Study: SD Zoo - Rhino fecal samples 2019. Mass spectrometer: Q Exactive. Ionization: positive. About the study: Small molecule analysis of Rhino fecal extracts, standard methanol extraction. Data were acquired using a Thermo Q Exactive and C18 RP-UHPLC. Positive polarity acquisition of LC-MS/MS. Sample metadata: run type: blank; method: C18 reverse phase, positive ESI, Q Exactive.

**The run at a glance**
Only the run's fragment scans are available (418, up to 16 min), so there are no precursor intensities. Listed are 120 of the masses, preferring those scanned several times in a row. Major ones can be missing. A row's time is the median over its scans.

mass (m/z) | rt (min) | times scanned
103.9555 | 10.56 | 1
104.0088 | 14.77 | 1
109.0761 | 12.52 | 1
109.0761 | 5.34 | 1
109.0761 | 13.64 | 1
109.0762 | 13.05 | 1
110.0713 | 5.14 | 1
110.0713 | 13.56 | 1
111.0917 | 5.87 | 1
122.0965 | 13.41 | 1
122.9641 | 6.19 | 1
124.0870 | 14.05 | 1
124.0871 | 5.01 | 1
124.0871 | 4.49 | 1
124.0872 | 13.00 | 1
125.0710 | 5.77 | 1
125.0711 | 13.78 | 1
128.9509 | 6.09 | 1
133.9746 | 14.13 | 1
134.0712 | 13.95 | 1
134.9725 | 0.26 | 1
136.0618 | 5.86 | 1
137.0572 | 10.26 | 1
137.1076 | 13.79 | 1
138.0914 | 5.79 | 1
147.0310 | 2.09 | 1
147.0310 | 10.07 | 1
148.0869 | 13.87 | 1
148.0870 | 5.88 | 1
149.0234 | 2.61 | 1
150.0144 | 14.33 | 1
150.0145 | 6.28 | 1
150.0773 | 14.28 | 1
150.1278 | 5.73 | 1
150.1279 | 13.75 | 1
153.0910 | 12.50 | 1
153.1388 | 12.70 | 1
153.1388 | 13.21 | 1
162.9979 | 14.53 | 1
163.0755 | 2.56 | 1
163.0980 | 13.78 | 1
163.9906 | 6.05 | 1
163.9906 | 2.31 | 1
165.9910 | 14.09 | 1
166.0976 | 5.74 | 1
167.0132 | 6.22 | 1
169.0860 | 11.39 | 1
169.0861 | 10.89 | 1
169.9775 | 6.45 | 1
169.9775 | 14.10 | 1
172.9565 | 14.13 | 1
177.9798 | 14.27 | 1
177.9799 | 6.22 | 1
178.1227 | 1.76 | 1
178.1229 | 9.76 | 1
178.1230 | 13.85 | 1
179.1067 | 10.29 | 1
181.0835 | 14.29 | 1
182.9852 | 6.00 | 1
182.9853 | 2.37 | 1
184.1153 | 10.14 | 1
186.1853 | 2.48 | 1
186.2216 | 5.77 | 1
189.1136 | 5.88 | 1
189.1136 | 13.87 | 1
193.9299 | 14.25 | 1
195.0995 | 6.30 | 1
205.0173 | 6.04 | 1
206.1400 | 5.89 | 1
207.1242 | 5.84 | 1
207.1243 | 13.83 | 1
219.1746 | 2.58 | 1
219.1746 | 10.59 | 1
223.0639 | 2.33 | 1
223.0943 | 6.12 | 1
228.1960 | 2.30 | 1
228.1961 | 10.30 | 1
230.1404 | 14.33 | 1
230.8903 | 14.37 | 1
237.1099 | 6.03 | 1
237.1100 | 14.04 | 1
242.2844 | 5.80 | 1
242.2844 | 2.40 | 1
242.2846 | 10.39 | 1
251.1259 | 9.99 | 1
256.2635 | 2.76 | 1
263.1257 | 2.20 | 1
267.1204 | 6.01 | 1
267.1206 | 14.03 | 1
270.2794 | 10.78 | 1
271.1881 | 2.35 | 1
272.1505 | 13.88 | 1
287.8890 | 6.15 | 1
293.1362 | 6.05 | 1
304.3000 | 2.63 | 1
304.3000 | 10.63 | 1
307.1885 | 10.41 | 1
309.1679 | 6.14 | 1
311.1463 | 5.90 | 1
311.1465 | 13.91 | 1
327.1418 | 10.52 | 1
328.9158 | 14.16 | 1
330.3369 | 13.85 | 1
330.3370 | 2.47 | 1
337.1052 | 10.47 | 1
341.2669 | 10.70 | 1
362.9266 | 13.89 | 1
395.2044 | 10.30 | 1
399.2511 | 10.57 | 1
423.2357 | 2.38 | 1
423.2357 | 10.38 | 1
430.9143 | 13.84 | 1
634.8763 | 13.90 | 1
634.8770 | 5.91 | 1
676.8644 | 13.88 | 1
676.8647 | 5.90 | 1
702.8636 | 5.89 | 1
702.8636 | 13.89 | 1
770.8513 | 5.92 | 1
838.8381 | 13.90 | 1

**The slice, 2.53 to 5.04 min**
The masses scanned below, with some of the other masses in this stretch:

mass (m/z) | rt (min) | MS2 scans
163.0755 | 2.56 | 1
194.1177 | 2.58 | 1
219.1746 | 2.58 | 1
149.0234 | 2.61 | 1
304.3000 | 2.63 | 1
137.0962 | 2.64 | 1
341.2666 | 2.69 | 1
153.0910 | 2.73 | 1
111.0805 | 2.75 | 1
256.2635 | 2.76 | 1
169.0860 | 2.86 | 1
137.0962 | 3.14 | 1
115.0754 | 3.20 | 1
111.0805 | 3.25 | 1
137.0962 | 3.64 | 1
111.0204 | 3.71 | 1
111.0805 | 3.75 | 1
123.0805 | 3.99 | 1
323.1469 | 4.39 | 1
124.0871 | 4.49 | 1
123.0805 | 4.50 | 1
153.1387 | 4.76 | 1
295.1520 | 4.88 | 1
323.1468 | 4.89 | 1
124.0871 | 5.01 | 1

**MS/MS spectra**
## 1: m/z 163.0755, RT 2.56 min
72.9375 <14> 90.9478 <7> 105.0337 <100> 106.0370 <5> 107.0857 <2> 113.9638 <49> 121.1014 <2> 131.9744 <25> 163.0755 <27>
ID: The ion is C10H11O2+.
Fragment ions: 105.0337 C7H5O+ (loss of C3H6O); 163.0755 C10H11O2+ precursor

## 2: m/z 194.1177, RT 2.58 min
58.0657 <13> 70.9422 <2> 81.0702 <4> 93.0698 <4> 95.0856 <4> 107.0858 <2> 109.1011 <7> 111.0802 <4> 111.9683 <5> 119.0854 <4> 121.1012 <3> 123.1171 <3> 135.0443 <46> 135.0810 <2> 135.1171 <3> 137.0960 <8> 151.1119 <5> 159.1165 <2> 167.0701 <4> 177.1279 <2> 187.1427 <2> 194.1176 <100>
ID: The ion is C11H16NO2+.
Chance of each structure: (3-carboxyphenyl)methyl-trimethylazanium, C[N+](C)(C)Cc1cccc(C(=O)O)c1 as [M]+, p=31%; (4-carboxyphenyl)methyl-trimethylazanium, C[N+](C)(C)Cc1ccc(C(=O)O)cc1 as [M]+, p=16%; 1,3-Benzodioxolylbutanamine, CCC(N)Cc1ccc2c(c1)OCO2 as [M+H]+, p=10%; not listed, p=43%
Fragment ions: 58.0657 C3H8N+ (loss of C8H8O2); 81.0702 C6H9+ (loss of C5H7NO2); 93.0698 C7H9+ (loss of C4H7NO2); 95.0856 C7H11+ (loss of C4H5NO2); 107.0858 C8H11+ (loss of C3H5NO2); 109.1011 C8H13+ (loss of C3H3NO2); 111.0802 C7H11O+ (loss of C4H5NO); 119.0854 C9H11+ (loss of C2H5NO2); 121.1012 C9H13+ (loss of C2H3NO2); 123.1171 C9H15+ (loss of C2HNO2); 135.0443 C8H7O2+ (loss of C3H9N); 135.0810 C9H11O+ (loss of C2H5NO); 135.1171 C10H15+ (loss of CHNO2); 137.0960 C9H13O+ (loss of C2H3NO); 151.1119 C10H15O+ (loss of HNCO); 194.1176 C11H16NO2+ precursor

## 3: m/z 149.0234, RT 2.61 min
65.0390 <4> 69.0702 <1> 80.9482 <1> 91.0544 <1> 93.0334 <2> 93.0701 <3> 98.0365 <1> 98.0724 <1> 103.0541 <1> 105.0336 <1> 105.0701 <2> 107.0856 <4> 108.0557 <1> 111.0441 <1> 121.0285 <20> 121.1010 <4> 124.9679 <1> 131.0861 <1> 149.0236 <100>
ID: The ion is C8H5O3+.
Fragment ions: 65.0390 C5H5+ (loss of C3O3); 93.0334 C6H5O+ (loss of C2O2); 105.0336 C7H5O+ (loss of CO2); 121.0285 C7H5O2+ (loss of CO); 149.0236 C8H5O3+ precursor

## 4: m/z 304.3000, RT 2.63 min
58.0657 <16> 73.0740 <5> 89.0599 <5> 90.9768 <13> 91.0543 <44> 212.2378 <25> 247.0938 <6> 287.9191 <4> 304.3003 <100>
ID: Tentatively Benzododecinium, CCCCCCCCCCCC[N+](C)(C)Cc1ccccc1 or a related isomer (C21H38N, [M]+). Class: Benzene and substituted derivatives.
Fragment ions: 58.0657 C3H8N+; 91.0543 C7H7+; 212.2378 C14H30N+ (loss of C7H8); 304.3003 C21H38N+ precursor

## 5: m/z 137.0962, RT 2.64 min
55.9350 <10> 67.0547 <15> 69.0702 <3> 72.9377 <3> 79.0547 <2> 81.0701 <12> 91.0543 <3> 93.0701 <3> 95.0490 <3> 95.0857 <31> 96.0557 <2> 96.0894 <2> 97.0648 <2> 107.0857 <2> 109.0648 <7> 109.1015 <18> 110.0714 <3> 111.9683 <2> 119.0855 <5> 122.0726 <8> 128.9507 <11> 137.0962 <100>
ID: The ion is C9H13O+. Possibly formed in the source.
Fragment ions: 67.0547 C5H7+ (loss of C4H6O); 69.0702 C5H9+ (loss of C4H4O); 79.0547 C6H7+ (loss of C3H6O); 81.0701 C6H9+ (loss of C3H4O); 91.0543 C7H7+ (loss of C2H6O); 93.0701 C7H9+ (loss of C2H4O); 95.0490 C6H7O+ (loss of C3H6); 95.0857 C7H11+ (loss of C2H2O); 97.0648 C6H9O+ (loss of C3H4); 107.0857 C8H11+ (loss of CH2O); 109.0648 C7H9O+ (loss of C2H4); 109.1015 C8H13+ (loss of CO); 119.0855 C9H11+ (loss of H2O); 122.0726 C8H10O+•; 137.0962 C9H13O+ precursor

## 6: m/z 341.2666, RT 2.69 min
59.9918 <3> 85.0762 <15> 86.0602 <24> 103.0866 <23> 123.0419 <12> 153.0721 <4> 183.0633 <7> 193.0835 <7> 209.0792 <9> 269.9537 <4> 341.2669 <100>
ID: Low-mass fragments fit 103.0866 C4H11N2O+, 86.0602 C4H8NO+, 85.0762 C4H9N2+.

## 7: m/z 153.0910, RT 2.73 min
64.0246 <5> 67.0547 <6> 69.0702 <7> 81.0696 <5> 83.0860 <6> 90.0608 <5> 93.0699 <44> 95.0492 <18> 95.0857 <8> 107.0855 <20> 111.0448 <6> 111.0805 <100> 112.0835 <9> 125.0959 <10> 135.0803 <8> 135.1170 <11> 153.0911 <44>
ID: The ion is C9H13O2+.
Fragment ions: 67.0547 C5H7+ (loss of C4H6O2); 69.0702 C5H9+ (loss of C4H4O2); 81.0696 C6H9+ (loss of C3H4O2); 83.0860 C6H11+ (loss of C3H2O2); 93.0699 C7H9+ (loss of C2H4O2); 95.0492 C6H7O+ (loss of C3H6O); 95.0857 C7H11+ (loss of C2H2O2); 107.0855 C8H11+ (loss of CH2O2); 111.0448 C6H7O2+ (loss of C3H6); 111.0805 C7H11O+ (loss of C2H2O); 125.0959 C8H13O+ (loss of CO); 135.0803 C9H11O+ (loss of H2O); 153.0911 C9H13O2+ precursor

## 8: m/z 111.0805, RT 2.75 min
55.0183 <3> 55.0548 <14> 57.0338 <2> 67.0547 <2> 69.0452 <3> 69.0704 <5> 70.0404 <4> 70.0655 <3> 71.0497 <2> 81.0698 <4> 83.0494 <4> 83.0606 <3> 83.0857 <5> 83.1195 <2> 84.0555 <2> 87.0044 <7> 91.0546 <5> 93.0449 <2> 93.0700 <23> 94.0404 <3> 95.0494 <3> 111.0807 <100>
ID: Level 4: C7H11O+.
Fragment ions: 55.0183 C3H3O+ (loss of C4H8); 55.0548 C4H7+ (loss of C3H4O); 57.0338 C3H5O+ (loss of C4H6); 67.0547 C5H7+ (loss of C2H4O); 69.0704 C5H9+ (loss of C2H2O); 71.0497 C4H7O+ (loss of C3H4); 81.0698 C6H9+ (loss of CH2O); 83.0494 C5H7O+ (loss of C2H4); 83.0857 C6H11+ (loss of CO); 93.0700 C7H9+ (loss of H2O); 95.0494 C6H7O+ (loss of CH4); 111.0807 C7H11O+ precursor

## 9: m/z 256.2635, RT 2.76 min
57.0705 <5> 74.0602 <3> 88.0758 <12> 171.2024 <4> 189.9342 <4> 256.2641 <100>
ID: C16H34NO+; most likely C16H33NO as [M+H]+. No structure assigned.
Chance of each structure for C16H33NO [M+H]+: 4-Dodecylmorpholine, CCCCCCCCCCCCN1CCOCC1, p=27%; Palmitamide, CCCCCCCCCCCCCCCC(N)=O, p=10%; not listed, p=63%
Fragment ions: 57.0705 C4H9+ (loss of C12H25NO); 74.0602 C3H8NO+ (loss of C13H26); 88.0758 C4H10NO+ (loss of C12H24); 256.2641 C16H34NO+ precursor

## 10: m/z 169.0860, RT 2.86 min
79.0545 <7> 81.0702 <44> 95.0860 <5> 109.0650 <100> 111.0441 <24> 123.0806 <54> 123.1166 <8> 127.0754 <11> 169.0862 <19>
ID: C9H13O3+; most likely C9H12O3 as [M+H]+. No structure assigned.
Chance of each structure for C9H12O3 [M+H]+: 3-methyl-2-(3-oxobutyl)-2H-furan-5-one, CC(=O)CCC1OC(=O)C=C1C, p=23%; 3,5-dimethyl-5-(2-oxopropyl)furan-2-one, CC(=O)CC1(C)C=C(C)C(=O)O1, p=10%; CC(=O)CCC1=C(C)COC1=O (in silico), p=5%; not listed, p=62%
Fragment ions: 79.0545 C6H7+ (loss of C3H6O3); 81.0702 C6H9+ (loss of C3H4O3); 95.0860 C7H11+ (loss of C2H2O3); 109.0650 C7H9O+ (loss of C2H4O2); 111.0441 C6H7O2+ (loss of C3H6O); 123.0806 C8H11O+ (loss of CH2O2); 127.0754 C7H11O2+ (loss of C2H2O); 169.0862 C9H13O3+ precursor

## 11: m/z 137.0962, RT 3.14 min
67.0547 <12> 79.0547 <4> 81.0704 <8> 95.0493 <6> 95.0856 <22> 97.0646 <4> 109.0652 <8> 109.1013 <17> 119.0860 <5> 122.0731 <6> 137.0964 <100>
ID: The ion is C9H13O+.
Chance of each structure for C9H12O [M+H]+: 4-Ethyl-2-methylphenol, CCc1ccc(O)c(C)c1, p=5%; 2-Ethyl-6-methylphenol, CCc1cccc(C)c1O, p=4%; Cc1ccc(C(C)O)cc1, p=4%; 2-Ethyl-4-methylphenol, CCc1cc(C)ccc1O, p=3%; not listed, p=84%
Fragment ions: 67.0547 C5H7+ (loss of C4H6O); 79.0547 C6H7+ (loss of C3H6O); 81.0704 C6H9+ (loss of C3H4O); 95.0493 C6H7O+ (loss of C3H6); 95.0856 C7H11+ (loss of C2H2O); 97.0646 C6H9O+ (loss of C3H4); 109.0652 C7H9O+ (loss of C2H4); 109.1013 C8H13+ (loss of CO); 119.0860 C9H11+ (loss of H2O); 122.0731 C8H10O+•; 137.0964 C9H13O+ precursor

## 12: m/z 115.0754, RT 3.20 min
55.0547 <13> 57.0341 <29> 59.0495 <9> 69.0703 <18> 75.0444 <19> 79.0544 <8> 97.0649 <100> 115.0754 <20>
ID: C6H11O2+; most likely C6H10O2 as [M+H]+. No structure assigned.
Chance of each structure for C6H10O2 [M+H]+: Hexane-2,5-dione, CC(=O)CCC(C)=O, p=19%; 4-hydroxyhex-4-en-2-one, CC=C(O)CC(C)=O, p=8%; 1-prop-1-en-2-yloxypropan-2-one, C=C(C)OCC(C)=O, p=4%; not listed, p=69%
Fragment ions: 55.0547 C4H7+ (loss of C2H4O2); 57.0341 C3H5O+ (loss of C3H6O); 59.0495 C3H7O+ (loss of C3H4O); 69.0703 C5H9+ (loss of CH2O2); 75.0444 C3H7O2+ (loss of C3H4); 79.0544 C6H7+ (loss of 2 H2O); 97.0649 C6H9O+ (loss of H2O); 115.0754 C6H11O2+ precursor

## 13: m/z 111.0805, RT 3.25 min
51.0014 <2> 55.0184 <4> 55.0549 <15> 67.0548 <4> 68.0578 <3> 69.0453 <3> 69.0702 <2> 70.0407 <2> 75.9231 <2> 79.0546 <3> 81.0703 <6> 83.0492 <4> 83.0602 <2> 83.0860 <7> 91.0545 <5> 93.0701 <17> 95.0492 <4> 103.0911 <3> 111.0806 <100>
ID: The ion is C7H11O+.
Fragment ions: 55.0184 C3H3O+ (loss of C4H8); 55.0549 C4H7+ (loss of C3H4O); 67.0548 C5H7+ (loss of C2H4O); 69.0702 C5H9+ (loss of C2H2O); 79.0546 C6H7+ (loss of CH4O); 81.0703 C6H9+ (loss of CH2O); 83.0492 C5H7O+ (loss of C2H4); 83.0860 C6H11+ (loss of CO); 93.0701 C7H9+ (loss of H2O); 95.0492 C6H7O+ (loss of CH4); 111.0806 C7H11O+ precursor

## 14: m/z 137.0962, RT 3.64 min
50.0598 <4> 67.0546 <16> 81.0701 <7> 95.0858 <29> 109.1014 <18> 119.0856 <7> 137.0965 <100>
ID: The ion is C9H13O+.
Fragment ions: 67.0546 C5H7+ (loss of C4H6O); 81.0701 C6H9+ (loss of C3H4O); 95.0858 C7H11+ (loss of C2H2O); 109.1014 C8H13+ (loss of CO); 119.0856 C9H11+ (loss of H2O); 137.0965 C9H13O+ precursor

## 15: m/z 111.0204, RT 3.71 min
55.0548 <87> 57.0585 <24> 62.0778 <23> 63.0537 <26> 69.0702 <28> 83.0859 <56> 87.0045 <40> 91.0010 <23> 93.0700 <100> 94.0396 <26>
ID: No confident match or formula.

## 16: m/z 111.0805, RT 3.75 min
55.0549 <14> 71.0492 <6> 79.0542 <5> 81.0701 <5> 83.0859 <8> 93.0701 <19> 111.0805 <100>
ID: C7H11O+; most likely C7H10O as [M+H]+. No structure assigned.
Chance of each structure: Cyclohexanecarboxylic acid, O=C(O)C1CCCCC1 as [M+H-H2O]+, p=15%; cyclohexylidenemethanone, O=C=C1CCCCC1 as [M+H]+, p=11%; not listed, p=74%
Fragment ions: 55.0549 C4H7+ (loss of C3H4O); 71.0492 C4H7O+ (loss of C3H4); 79.0542 C6H7+ (loss of CH4O); 81.0701 C6H9+ (loss of CH2O); 83.0859 C6H11+ (loss of CO); 93.0701 C7H9+ (loss of H2O); 111.0805 C7H11O+ precursor

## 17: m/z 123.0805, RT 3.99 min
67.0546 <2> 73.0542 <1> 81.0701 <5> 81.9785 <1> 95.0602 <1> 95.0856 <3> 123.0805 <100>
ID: C8H11O+; most likely C8H10O as [M+H]+. No structure assigned.
Chance of each structure for C8H10O [M+H]+: 4-Ethylphenol, CCc1ccc(O)cc1, p=9%; 2-Phenylethanol, OCCc1ccccc1, p=4%; 2-Ethylphenol, CCc1ccccc1O, p=3%; 2-Methylbenzyl alcohol, Cc1ccccc1CO, p=3%; not listed, p=81%
Fragment ions: 67.0546 C5H7+ (loss of C3H4O); 81.0701 C6H9+ (loss of C2H2O); 95.0856 C7H11+ (loss of CO); 123.0805 C8H11O+ precursor

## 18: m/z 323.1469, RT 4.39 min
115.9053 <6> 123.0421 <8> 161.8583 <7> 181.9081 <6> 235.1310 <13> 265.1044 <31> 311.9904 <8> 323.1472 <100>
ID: C15H24NaO6+; most likely C15H24O6 as [M+Na]+. No structure assigned.
Fragment ions: 123.0421 C5H8NaO2+; 235.1310 C12H20NaO3+ (loss of C3H4O3); 265.1044 C12H18NaO5+ (loss of C3H6O); 323.1472 C15H24NaO6+ precursor

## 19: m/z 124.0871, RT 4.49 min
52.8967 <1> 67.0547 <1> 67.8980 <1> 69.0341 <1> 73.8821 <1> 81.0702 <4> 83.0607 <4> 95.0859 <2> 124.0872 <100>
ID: The ion is C6H10N3+.

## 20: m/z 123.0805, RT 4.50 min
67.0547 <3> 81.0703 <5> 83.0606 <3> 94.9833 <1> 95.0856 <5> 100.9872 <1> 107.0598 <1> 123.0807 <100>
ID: C8H11O+; most likely C8H10O as [M+H]+. No structure assigned.
Chance of each structure for C8H10O [M+H]+: 3,4-Xylenol, Cc1ccc(O)cc1C, p=8%; 2,6-Xylenol, Cc1cccc(C)c1O, p=6%; 4-Ethylphenol, CCc1ccc(O)cc1, p=5%; 2,4-dimethylphenol, Cc1ccc(O)c(C)c1, p=4%; 2,3-dimethylphenol, Cc1cccc(O)c1C, p=4%; not listed, p=73%
Fragment ions: 67.0547 C5H7+ (loss of C3H4O); 81.0703 C6H9+ (loss of C2H2O); 95.0856 C7H11+ (loss of CO); 123.0807 C8H11O+ precursor

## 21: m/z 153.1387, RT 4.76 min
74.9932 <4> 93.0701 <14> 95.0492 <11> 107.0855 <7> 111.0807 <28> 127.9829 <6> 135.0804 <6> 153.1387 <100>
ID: Ion formula probably C9H17N2+.

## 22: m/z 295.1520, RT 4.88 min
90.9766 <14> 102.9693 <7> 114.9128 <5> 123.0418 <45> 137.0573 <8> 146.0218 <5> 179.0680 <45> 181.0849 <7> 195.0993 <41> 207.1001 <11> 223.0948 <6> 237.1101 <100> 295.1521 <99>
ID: C14H24NaO5+; most likely C14H24O5 as [M+Na]+. No structure assigned.
Chance of each structure for C14H24O5 [M+Na]+: CC(CC1COC(C)(C)O1)C1OC(C)(C)OC1C=O, p=5%; CC=CC1OC(C)(C)OC1C(O)C1COC(C)(C)O1, p=5%; not listed, p=90%
Fragment ions: 123.0418 C5H8NaO2+ (loss of C9H16O3); 137.0573 C6H10NaO2+ (loss of C8H14O3); 179.0680 C8H12NaO3+ (loss of C6H12O2); 195.0993 C9H16NaO3+ (loss of C5H8O2); 207.1001 C10H16NaO3+ (loss of C4H8O2); 223.0948 C10H16NaO4+ (loss of C4H8O); 237.1101 C11H18NaO4+ (loss of C3H6O); 295.1521 C14H24NaO5+ precursor

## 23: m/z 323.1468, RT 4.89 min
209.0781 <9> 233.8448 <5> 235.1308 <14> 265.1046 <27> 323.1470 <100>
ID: The ion is C15H24NaO6+.
Fragment ions: 209.0781 C9H14NaO4+ (loss of C6H10O2); 235.1308 C12H20NaO3+ (loss of C3H4O3); 265.1046 C12H18NaO5+ (loss of C3H6O); 323.1470 C15H24NaO6+ precursor

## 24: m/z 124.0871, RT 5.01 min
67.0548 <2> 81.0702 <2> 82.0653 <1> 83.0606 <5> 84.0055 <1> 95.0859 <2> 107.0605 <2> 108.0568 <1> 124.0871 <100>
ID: The ion is C6H10N3+.
Fragment ions: 67.0548 C5H7+ (loss of CH3N3); 82.0653 C5H8N+ (loss of CH2N2); 83.0606 C4H7N2+ (loss of C2H3N); 107.0605 C6H7N2+ (loss of NH3); 108.0568 C5H6N3+ (loss of CH4); 124.0871 C6H10N3+ precursor

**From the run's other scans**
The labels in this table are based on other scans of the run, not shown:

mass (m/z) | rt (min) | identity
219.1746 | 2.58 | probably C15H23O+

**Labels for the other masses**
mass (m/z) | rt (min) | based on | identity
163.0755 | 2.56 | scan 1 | C10H11O2+
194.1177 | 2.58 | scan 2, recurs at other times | C11H16NO2+ (perhaps background, or a peak's tail)
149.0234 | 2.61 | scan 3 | C8H5O3+
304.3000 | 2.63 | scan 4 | tentatively Benzododecinium or an isomer, C21H38N [M]+, usually a lab contaminant
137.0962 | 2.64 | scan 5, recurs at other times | C9H13O+ (perhaps background, or a peak's tail)
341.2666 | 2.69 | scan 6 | unknown
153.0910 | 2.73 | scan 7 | C9H13O2+
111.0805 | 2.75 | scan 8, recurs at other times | C7H11O+ (perhaps background, or a peak's tail)
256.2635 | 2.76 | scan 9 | probably C16H33NO [M+H]+
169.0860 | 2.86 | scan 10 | probably C9H12O3 [M+H]+
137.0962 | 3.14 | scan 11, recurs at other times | C9H13O+ (perhaps background, or a peak's tail)
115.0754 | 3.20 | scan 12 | probably C6H10O2 [M+H]+
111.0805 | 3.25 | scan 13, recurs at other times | C7H11O+ (perhaps background, or a peak's tail)
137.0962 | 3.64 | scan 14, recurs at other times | C9H13O+ (perhaps background, or a peak's tail)
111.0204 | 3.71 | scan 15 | unknown
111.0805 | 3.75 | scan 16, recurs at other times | probably C7H10O [M+H]+ (perhaps background, or a peak's tail)
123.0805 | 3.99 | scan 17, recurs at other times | probably C8H10O [M+H]+ (perhaps background, or a peak's tail)
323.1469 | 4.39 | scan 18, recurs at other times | probably C15H24O6 [M+Na]+ (perhaps background, or a peak's tail)
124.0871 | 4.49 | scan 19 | probably C6H10N3+
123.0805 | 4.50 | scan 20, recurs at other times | probably C8H10O [M+H]+ (perhaps background, or a peak's tail)
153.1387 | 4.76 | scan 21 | tentatively C9H17N2+
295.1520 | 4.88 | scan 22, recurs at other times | probably C14H24O5 [M+Na]+ (perhaps background, or a peak's tail)
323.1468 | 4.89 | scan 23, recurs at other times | C15H24NaO6+ (perhaps background, or a peak's tail)
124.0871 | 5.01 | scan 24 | C6H10N3+